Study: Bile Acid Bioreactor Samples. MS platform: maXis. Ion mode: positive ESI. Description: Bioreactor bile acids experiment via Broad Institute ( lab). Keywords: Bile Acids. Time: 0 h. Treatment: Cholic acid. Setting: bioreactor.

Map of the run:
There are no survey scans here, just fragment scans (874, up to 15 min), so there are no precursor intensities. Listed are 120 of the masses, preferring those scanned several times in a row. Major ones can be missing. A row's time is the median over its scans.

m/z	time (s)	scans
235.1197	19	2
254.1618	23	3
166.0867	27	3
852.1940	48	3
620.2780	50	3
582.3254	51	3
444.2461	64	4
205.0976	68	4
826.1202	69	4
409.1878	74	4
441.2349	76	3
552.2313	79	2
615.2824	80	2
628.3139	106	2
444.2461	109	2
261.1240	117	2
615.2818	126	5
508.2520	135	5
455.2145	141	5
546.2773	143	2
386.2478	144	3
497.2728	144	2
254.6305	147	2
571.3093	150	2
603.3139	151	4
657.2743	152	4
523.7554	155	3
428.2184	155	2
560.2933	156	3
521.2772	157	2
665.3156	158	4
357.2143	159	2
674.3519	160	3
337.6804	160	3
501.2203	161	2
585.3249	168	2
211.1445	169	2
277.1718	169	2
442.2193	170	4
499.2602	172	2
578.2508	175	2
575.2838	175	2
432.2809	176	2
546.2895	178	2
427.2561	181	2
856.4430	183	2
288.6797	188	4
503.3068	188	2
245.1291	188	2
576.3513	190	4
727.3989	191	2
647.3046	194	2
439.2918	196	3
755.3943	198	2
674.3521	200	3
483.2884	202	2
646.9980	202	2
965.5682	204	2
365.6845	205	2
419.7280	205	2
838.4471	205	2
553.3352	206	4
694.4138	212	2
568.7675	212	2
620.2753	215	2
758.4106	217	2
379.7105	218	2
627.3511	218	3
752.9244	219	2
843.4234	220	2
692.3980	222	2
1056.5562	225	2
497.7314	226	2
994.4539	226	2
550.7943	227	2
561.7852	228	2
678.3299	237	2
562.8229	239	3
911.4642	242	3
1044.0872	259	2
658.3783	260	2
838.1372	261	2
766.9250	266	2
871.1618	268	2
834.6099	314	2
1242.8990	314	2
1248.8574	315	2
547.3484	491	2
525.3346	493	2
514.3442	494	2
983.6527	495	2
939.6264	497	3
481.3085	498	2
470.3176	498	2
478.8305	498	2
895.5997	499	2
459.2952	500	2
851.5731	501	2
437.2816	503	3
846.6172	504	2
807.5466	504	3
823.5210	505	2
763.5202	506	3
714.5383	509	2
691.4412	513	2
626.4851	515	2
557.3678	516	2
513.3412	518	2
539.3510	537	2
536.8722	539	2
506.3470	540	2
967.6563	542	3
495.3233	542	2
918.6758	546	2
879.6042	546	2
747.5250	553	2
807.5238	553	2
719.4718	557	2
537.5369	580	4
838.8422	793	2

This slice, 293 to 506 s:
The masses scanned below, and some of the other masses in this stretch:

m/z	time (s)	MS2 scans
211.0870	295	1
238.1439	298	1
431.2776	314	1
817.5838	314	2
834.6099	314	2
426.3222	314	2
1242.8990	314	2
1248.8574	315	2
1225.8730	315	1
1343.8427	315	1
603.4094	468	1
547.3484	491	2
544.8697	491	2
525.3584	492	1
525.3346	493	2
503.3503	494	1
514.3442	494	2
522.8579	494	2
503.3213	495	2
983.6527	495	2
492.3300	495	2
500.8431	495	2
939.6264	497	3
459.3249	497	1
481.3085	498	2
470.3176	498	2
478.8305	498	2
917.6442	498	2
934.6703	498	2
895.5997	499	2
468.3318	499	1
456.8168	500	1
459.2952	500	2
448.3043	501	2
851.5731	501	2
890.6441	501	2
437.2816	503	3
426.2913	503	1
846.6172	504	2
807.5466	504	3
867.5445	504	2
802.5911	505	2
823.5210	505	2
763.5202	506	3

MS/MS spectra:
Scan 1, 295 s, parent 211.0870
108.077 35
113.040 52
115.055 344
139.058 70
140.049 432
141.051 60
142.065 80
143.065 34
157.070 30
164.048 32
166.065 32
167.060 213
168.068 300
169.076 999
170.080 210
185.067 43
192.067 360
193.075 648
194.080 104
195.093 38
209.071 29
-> C13H10N2O, [M+H]+: 1-acetyl beta carboline or an isomer (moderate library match). CC(=O)c1nccc2c1[nH]c1ccccc12. Class: Harmala alkaloids.

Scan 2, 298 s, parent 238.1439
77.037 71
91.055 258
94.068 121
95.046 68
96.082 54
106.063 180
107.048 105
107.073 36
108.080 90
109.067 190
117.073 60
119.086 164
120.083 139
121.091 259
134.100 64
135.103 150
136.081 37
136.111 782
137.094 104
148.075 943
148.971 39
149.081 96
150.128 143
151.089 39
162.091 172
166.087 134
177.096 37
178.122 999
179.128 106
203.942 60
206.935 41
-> C13H20NO3+; most likely C13H19NO3 as [M+H]+. No structure assigned. A better scan would help confirm this. (p = 0.88)

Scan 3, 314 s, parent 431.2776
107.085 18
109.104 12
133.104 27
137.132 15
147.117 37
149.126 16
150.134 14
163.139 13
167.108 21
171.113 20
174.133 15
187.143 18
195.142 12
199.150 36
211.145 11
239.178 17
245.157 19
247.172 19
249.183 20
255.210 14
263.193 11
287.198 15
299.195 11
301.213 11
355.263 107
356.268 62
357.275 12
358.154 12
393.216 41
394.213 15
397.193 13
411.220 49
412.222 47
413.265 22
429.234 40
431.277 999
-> [M+Na]+ of C24H40O5; a weak lead is cholic acid, CC(CCC(=O)O)C1CCC2C3C(O)CC4CC(O)CCC4(C)C3CC(O)C12C or something close to it. (p = 0.68) Class: Steroids and steroid derivatives. Another ion of the same compound would help confirm this.

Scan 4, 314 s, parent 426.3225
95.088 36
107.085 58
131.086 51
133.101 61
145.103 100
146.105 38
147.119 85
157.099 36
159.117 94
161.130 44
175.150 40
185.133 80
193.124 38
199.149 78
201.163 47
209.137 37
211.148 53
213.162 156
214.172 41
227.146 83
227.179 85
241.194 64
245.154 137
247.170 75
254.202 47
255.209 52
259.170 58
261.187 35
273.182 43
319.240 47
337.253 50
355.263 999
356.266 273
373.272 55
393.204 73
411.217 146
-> Appears at about the same time as scan 3, and the two masses fit one molecule, C24H40O5, as [M+Na]+ there and [M+NH4]+ here. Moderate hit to cholic acid, CC(CCC(=O)O)C1CCC2C3C(O)CC4CC(O)CCC4(C)C3CC(O)C12C; C24H40O5 as [M+NH4]+. The formula is firmer than the structure. (Lipids and lipid-like molecules / Steroids and steroid derivatives)

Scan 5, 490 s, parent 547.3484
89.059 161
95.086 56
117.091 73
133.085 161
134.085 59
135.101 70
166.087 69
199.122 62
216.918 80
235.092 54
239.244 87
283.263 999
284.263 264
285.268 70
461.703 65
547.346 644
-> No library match. No formula scored well. Small ions: 135.101 C6H15O3+, 89.059 C4H9O2+. Possible markers: 89.059 (polyethylene glycol unit).

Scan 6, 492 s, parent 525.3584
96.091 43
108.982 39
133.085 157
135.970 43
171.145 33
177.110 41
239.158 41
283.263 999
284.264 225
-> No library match. Ranked ion formulas (unconfirmed): C26H54O8P+ 0.08.

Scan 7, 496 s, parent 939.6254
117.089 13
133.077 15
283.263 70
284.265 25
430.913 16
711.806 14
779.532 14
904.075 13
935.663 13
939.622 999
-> C50H93NaO12P+; most likely C50H93O12P as [M+Na]+. No structure assigned. Another ion of the same compound would help confirm this. (p = 0.75)

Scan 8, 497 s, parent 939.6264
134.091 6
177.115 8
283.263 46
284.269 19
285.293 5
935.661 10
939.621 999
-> C50H93NaO12P+; most likely C50H93O12P as [M+Na]+. No structure assigned. Another ion of the same compound would help confirm this. (p = 0.76)

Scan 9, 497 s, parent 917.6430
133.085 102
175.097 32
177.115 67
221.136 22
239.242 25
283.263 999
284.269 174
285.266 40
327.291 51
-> Elutes with scan 7, and together they fit one molecule, C50H93O12P, as [M+Na]+ there and [M+H]+ here. That would make the ion C50H94O12P+.

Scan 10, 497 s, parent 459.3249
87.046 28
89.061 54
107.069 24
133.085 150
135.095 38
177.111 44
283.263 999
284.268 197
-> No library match. Ranked ion formulas (unconfirmed): C24H47N2O4S+ 0.27. Small ions: 89.061 C4H9O2+.

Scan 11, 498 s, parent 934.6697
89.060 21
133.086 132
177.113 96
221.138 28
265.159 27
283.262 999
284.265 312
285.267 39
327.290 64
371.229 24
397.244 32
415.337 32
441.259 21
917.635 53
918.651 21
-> Comes out with scan 7, and the two masses fit one molecule, C50H93O12P, as [M+Na]+ there and [M+NH4]+ here. Without that clue: [M+NH4]+ of C46H92O17; probably CCCCCCCCCCCCCCCC(=O)OCCOCCOCCOCCOCCOCCOCCOCCOCCOCCOCCOCCOCCOCCOCCO or a near isomer. (p = 0.72)

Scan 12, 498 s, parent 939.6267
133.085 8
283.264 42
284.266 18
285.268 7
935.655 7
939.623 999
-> Comes out with scan 11, and together they fit one molecule, C46H92O17, as [M+NH4]+ there and [M+Na]+ here. Without that clue: C50H93NaO12P+; most likely C50H93O12P as [M+Na]+. No structure assigned. Another ion of the same compound would help confirm this. (p = 0.75)

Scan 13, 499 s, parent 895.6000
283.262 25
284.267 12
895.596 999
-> [M+Na]+ of C44H88O16; a weak lead is CCCCCCCCCCCCCCCC(=O)OCCOCCOCCOCCOCCOCCOCCOCCOCCOCCOCCOCCOCCOCCO or something close to it. A better scan would help confirm this. (p = 0.62)

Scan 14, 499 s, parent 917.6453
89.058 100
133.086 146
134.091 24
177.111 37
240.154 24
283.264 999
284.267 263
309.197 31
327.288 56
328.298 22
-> Elutes with scan 11, and together they fit one molecule, C46H92O17, as [M+NH4]+ there and [M+H]+ here. The ion is then C46H93O17+.

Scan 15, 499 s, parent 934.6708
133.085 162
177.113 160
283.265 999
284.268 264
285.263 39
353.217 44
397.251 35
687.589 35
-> Comes out with scan 7, and the two masses fit one molecule, C50H93O12P, as [M+Na]+ there and [M+NH4]+ here. From this scan alone: [M+NH4]+ of C46H92O17; probably CCCCCCCCCCCCCCCC(=O)OCCOCCOCCOCCOCCOCCOCCOCCOCCOCCOCCOCCOCCOCCOCCO or a near isomer. (p = 0.72)

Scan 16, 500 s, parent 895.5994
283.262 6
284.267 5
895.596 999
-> [M+Na]+ of C44H88O16; a weak lead is CCCCCCCCCCCCCCCC(=O)OCCOCCOCCOCCOCCOCCOCCOCCOCCOCCOCCOCCOCCOCCO or something close to it. A better scan would help confirm this. (p = 0.62)

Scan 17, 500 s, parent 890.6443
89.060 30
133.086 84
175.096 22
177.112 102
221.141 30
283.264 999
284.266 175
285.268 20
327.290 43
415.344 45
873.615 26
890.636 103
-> Appears at about the same time as scan 13, and together they fit one molecule, C44H88O16, as [M+Na]+ there and [M+NH4]+ here. [M+NH4]+ of C44H88O16; probably CCCCCCCCCCCCCCCC(=O)OCCOCCOCCOCCOCCOCCOCCOCCOCCOCCOCCOCCOCCOCCO or a near isomer. (p = 0.72)

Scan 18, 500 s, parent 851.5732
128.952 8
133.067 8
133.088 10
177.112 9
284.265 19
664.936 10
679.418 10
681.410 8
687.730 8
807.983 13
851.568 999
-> Ion formula probably C42H84NaO15+. Another ion of the same compound would help confirm this.

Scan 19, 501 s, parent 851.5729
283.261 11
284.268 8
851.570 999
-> [M+Na]+ of C42H84O15; a weak lead is CCCCCCCCCCCCCCCC(=O)OCCOCCOCCOCCOCCOCCOCCOCCOCCOCCOCCOCCOCCO or something close to it. Another ion of the same compound would help confirm this. (p = 0.69)

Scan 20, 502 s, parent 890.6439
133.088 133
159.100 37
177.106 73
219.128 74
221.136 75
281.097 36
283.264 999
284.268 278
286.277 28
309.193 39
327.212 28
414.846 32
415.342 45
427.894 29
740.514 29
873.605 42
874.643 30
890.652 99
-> Comes out with scan 13, and together they fit one molecule, C44H88O16, as [M+Na]+ there and [M+NH4]+ here. [M+NH4]+ of C44H88O16; a weak lead is CCCCCCCCCCCCCCCC(=O)OCCOCCOCCOCCOCCOCCOCCOCCOCCOCCOCCOCCOCCOCCO or something close to it. (p = 0.65)

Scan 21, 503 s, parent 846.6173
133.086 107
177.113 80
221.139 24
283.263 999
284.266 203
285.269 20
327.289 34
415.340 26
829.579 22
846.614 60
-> Elutes with scan 19, and together they fit one molecule, C42H84O15, as [M+Na]+ there and [M+NH4]+ here. [M+NH4]+ of C42H84O15; probably CCCCCCCCCCCCCCCC(=O)OCCOCCOCCOCCOCCOCCOCCOCCOCCOCCOCCOCCOCCO or a near isomer. (p = 0.73) Class: Fatty Acyls.

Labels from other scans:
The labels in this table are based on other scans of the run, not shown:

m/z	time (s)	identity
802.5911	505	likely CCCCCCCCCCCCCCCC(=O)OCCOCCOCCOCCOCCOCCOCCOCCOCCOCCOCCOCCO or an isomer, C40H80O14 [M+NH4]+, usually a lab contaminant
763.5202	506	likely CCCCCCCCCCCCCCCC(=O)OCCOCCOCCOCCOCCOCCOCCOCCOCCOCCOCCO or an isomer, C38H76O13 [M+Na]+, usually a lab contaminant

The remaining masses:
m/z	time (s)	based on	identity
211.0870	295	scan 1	tentatively 1-acetyl beta carboline or an isomer, C13H10N2O [M+H]+
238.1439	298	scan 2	probably C13H19NO3 [M+H]+
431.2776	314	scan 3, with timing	probably [M+Na]+ of the molecule that gives 426.3222 (tentatively cholic acid or an isomer)
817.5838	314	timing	probably [2M+H]+ of the molecule that gives 426.3222 (tentatively cholic acid or an isomer)
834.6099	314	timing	probably [2M+NH4]+ of the molecule that gives 426.3222 (tentatively cholic acid or an isomer)
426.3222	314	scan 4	tentatively cholic acid or an isomer, C24H40O5 [M+NH4]+
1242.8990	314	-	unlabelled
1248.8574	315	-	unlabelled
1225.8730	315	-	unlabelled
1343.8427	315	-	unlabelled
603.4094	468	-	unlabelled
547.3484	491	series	probably an ethoxylated polymer, in a series 44.026 Da apart in neutral mass
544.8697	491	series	probably an ethoxylated polymer, in a series 44.026 Da apart in neutral mass
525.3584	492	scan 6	unlabelled
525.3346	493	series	probably an ethoxylated polymer, in a series 44.026 Da apart in neutral mass
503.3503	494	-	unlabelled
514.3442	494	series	probably an ethoxylated polymer, in a series 44.026 Da apart in neutral mass
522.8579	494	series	probably an ethoxylated polymer, in a series 44.026 Da apart in neutral mass
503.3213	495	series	probably an ethoxylated polymer, in a series 44.026 Da apart in neutral mass
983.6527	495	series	probably an ethoxylated polymer, in a series 44.026 Da apart in neutral mass
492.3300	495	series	probably an ethoxylated polymer, in a series 44.026 Da apart in neutral mass
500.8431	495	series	probably an ethoxylated polymer, in a series 44.026 Da apart in neutral mass
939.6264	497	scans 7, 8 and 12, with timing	probably C50H93O12P [M+Na]+, though it may just be [M+Na]+ of the molecule that gives 934.6703 (C46H92O17), usually a lab contaminant
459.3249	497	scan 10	unlabelled
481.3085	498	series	probably an ethoxylated polymer, in a series 44.026 Da apart in neutral mass
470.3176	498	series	probably an ethoxylated polymer, in a series 44.026 Da apart in neutral mass
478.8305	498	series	probably an ethoxylated polymer, in a series 44.026 Da apart in neutral mass
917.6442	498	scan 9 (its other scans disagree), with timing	tentatively C50H94O12P+, though it may just be [M+H]+ of the molecule that gives 934.6703 (C46H92O17), usually a lab contaminant
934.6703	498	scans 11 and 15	likely CCCCCCCCCCCCCCCC(=O)OCCOCCOCCOCCOCCOCCOCCOCCOCCOCCOCCOCCOCCOCCOCCO or an isomer, C46H92O17 [M+NH4]+, usually a lab contaminant
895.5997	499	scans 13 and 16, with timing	probably [M+Na]+ of the molecule that gives 890.6441 (C44H88O16), usually a lab contaminant
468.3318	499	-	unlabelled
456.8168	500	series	probably an ethoxylated polymer, in a series 44.026 Da apart in neutral mass
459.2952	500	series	probably an ethoxylated polymer, in a series 44.026 Da apart in neutral mass
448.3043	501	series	probably an ethoxylated polymer, in a series 44.026 Da apart in neutral mass
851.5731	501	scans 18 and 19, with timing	probably [M+Na]+ of the molecule that gives 846.6172 (C42H84O15), usually a lab contaminant
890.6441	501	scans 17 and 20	likely CCCCCCCCCCCCCCCC(=O)OCCOCCOCCOCCOCCOCCOCCOCCOCCOCCOCCOCCOCCOCCO or an isomer, C44H88O16 [M+NH4]+, usually a lab contaminant
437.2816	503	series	probably an ethoxylated polymer, in a series 44.026 Da apart in neutral mass
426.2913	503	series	probably an ethoxylated polymer, in a series 44.026 Da apart in neutral mass
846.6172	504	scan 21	likely CCCCCCCCCCCCCCCC(=O)OCCOCCOCCOCCOCCOCCOCCOCCOCCOCCOCCOCCOCCO or an isomer, C42H84O15 [M+NH4]+, usually a lab contaminant
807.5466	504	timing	probably [M+Na]+ of the molecule that gives 802.5911 (C40H80O14), usually a lab contaminant
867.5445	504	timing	probably [M+K]+ of the molecule that gives 846.6172 (C42H84O15), usually a lab contaminant
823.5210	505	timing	probably [M+K]+ of the molecule that gives 802.5911 (C40H80O14), usually a lab contaminant

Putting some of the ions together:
- At 314 s, 4 masses probably come from one molecule, tentatively cholic acid or an isomer (C24H40O5): 426.3222 [M+NH4]+, 431.2776 [M+Na]+, 817.5838 [2M+H]+ and 834.6099 [2M+NH4]+.
- At 501 s, 2 masses probably come from one molecule, likely CCCCCCCCCCCCCCCC(=O)OCCOCCOCCOCCOCCOCCOCCOCCOCCOCCOCCOCCOCCOCCO or an isomer (C44H88O16), usually a lab contaminant: 890.6441 [M+NH4]+ and 895.5997 [M+Na]+.
- At 504 s, 3 masses probably come from one molecule, likely CCCCCCCCCCCCCCCC(=O)OCCOCCOCCOCCOCCOCCOCCOCCOCCOCCOCCOCCOCCO or an isomer (C42H84O15), usually a lab contaminant: 846.6172 [M+NH4]+, 851.5731 [M+Na]+ and 867.5445 [M+K]+.
- At 505 s, 3 masses probably come from one molecule, likely CCCCCCCCCCCCCCCC(=O)OCCOCCOCCOCCOCCOCCOCCOCCOCCOCCOCCOCCO or an isomer (C40H80O14), usually a lab contaminant: 802.5911 [M+NH4]+, 807.5466 [M+Na]+ and 823.5210 [M+K]+.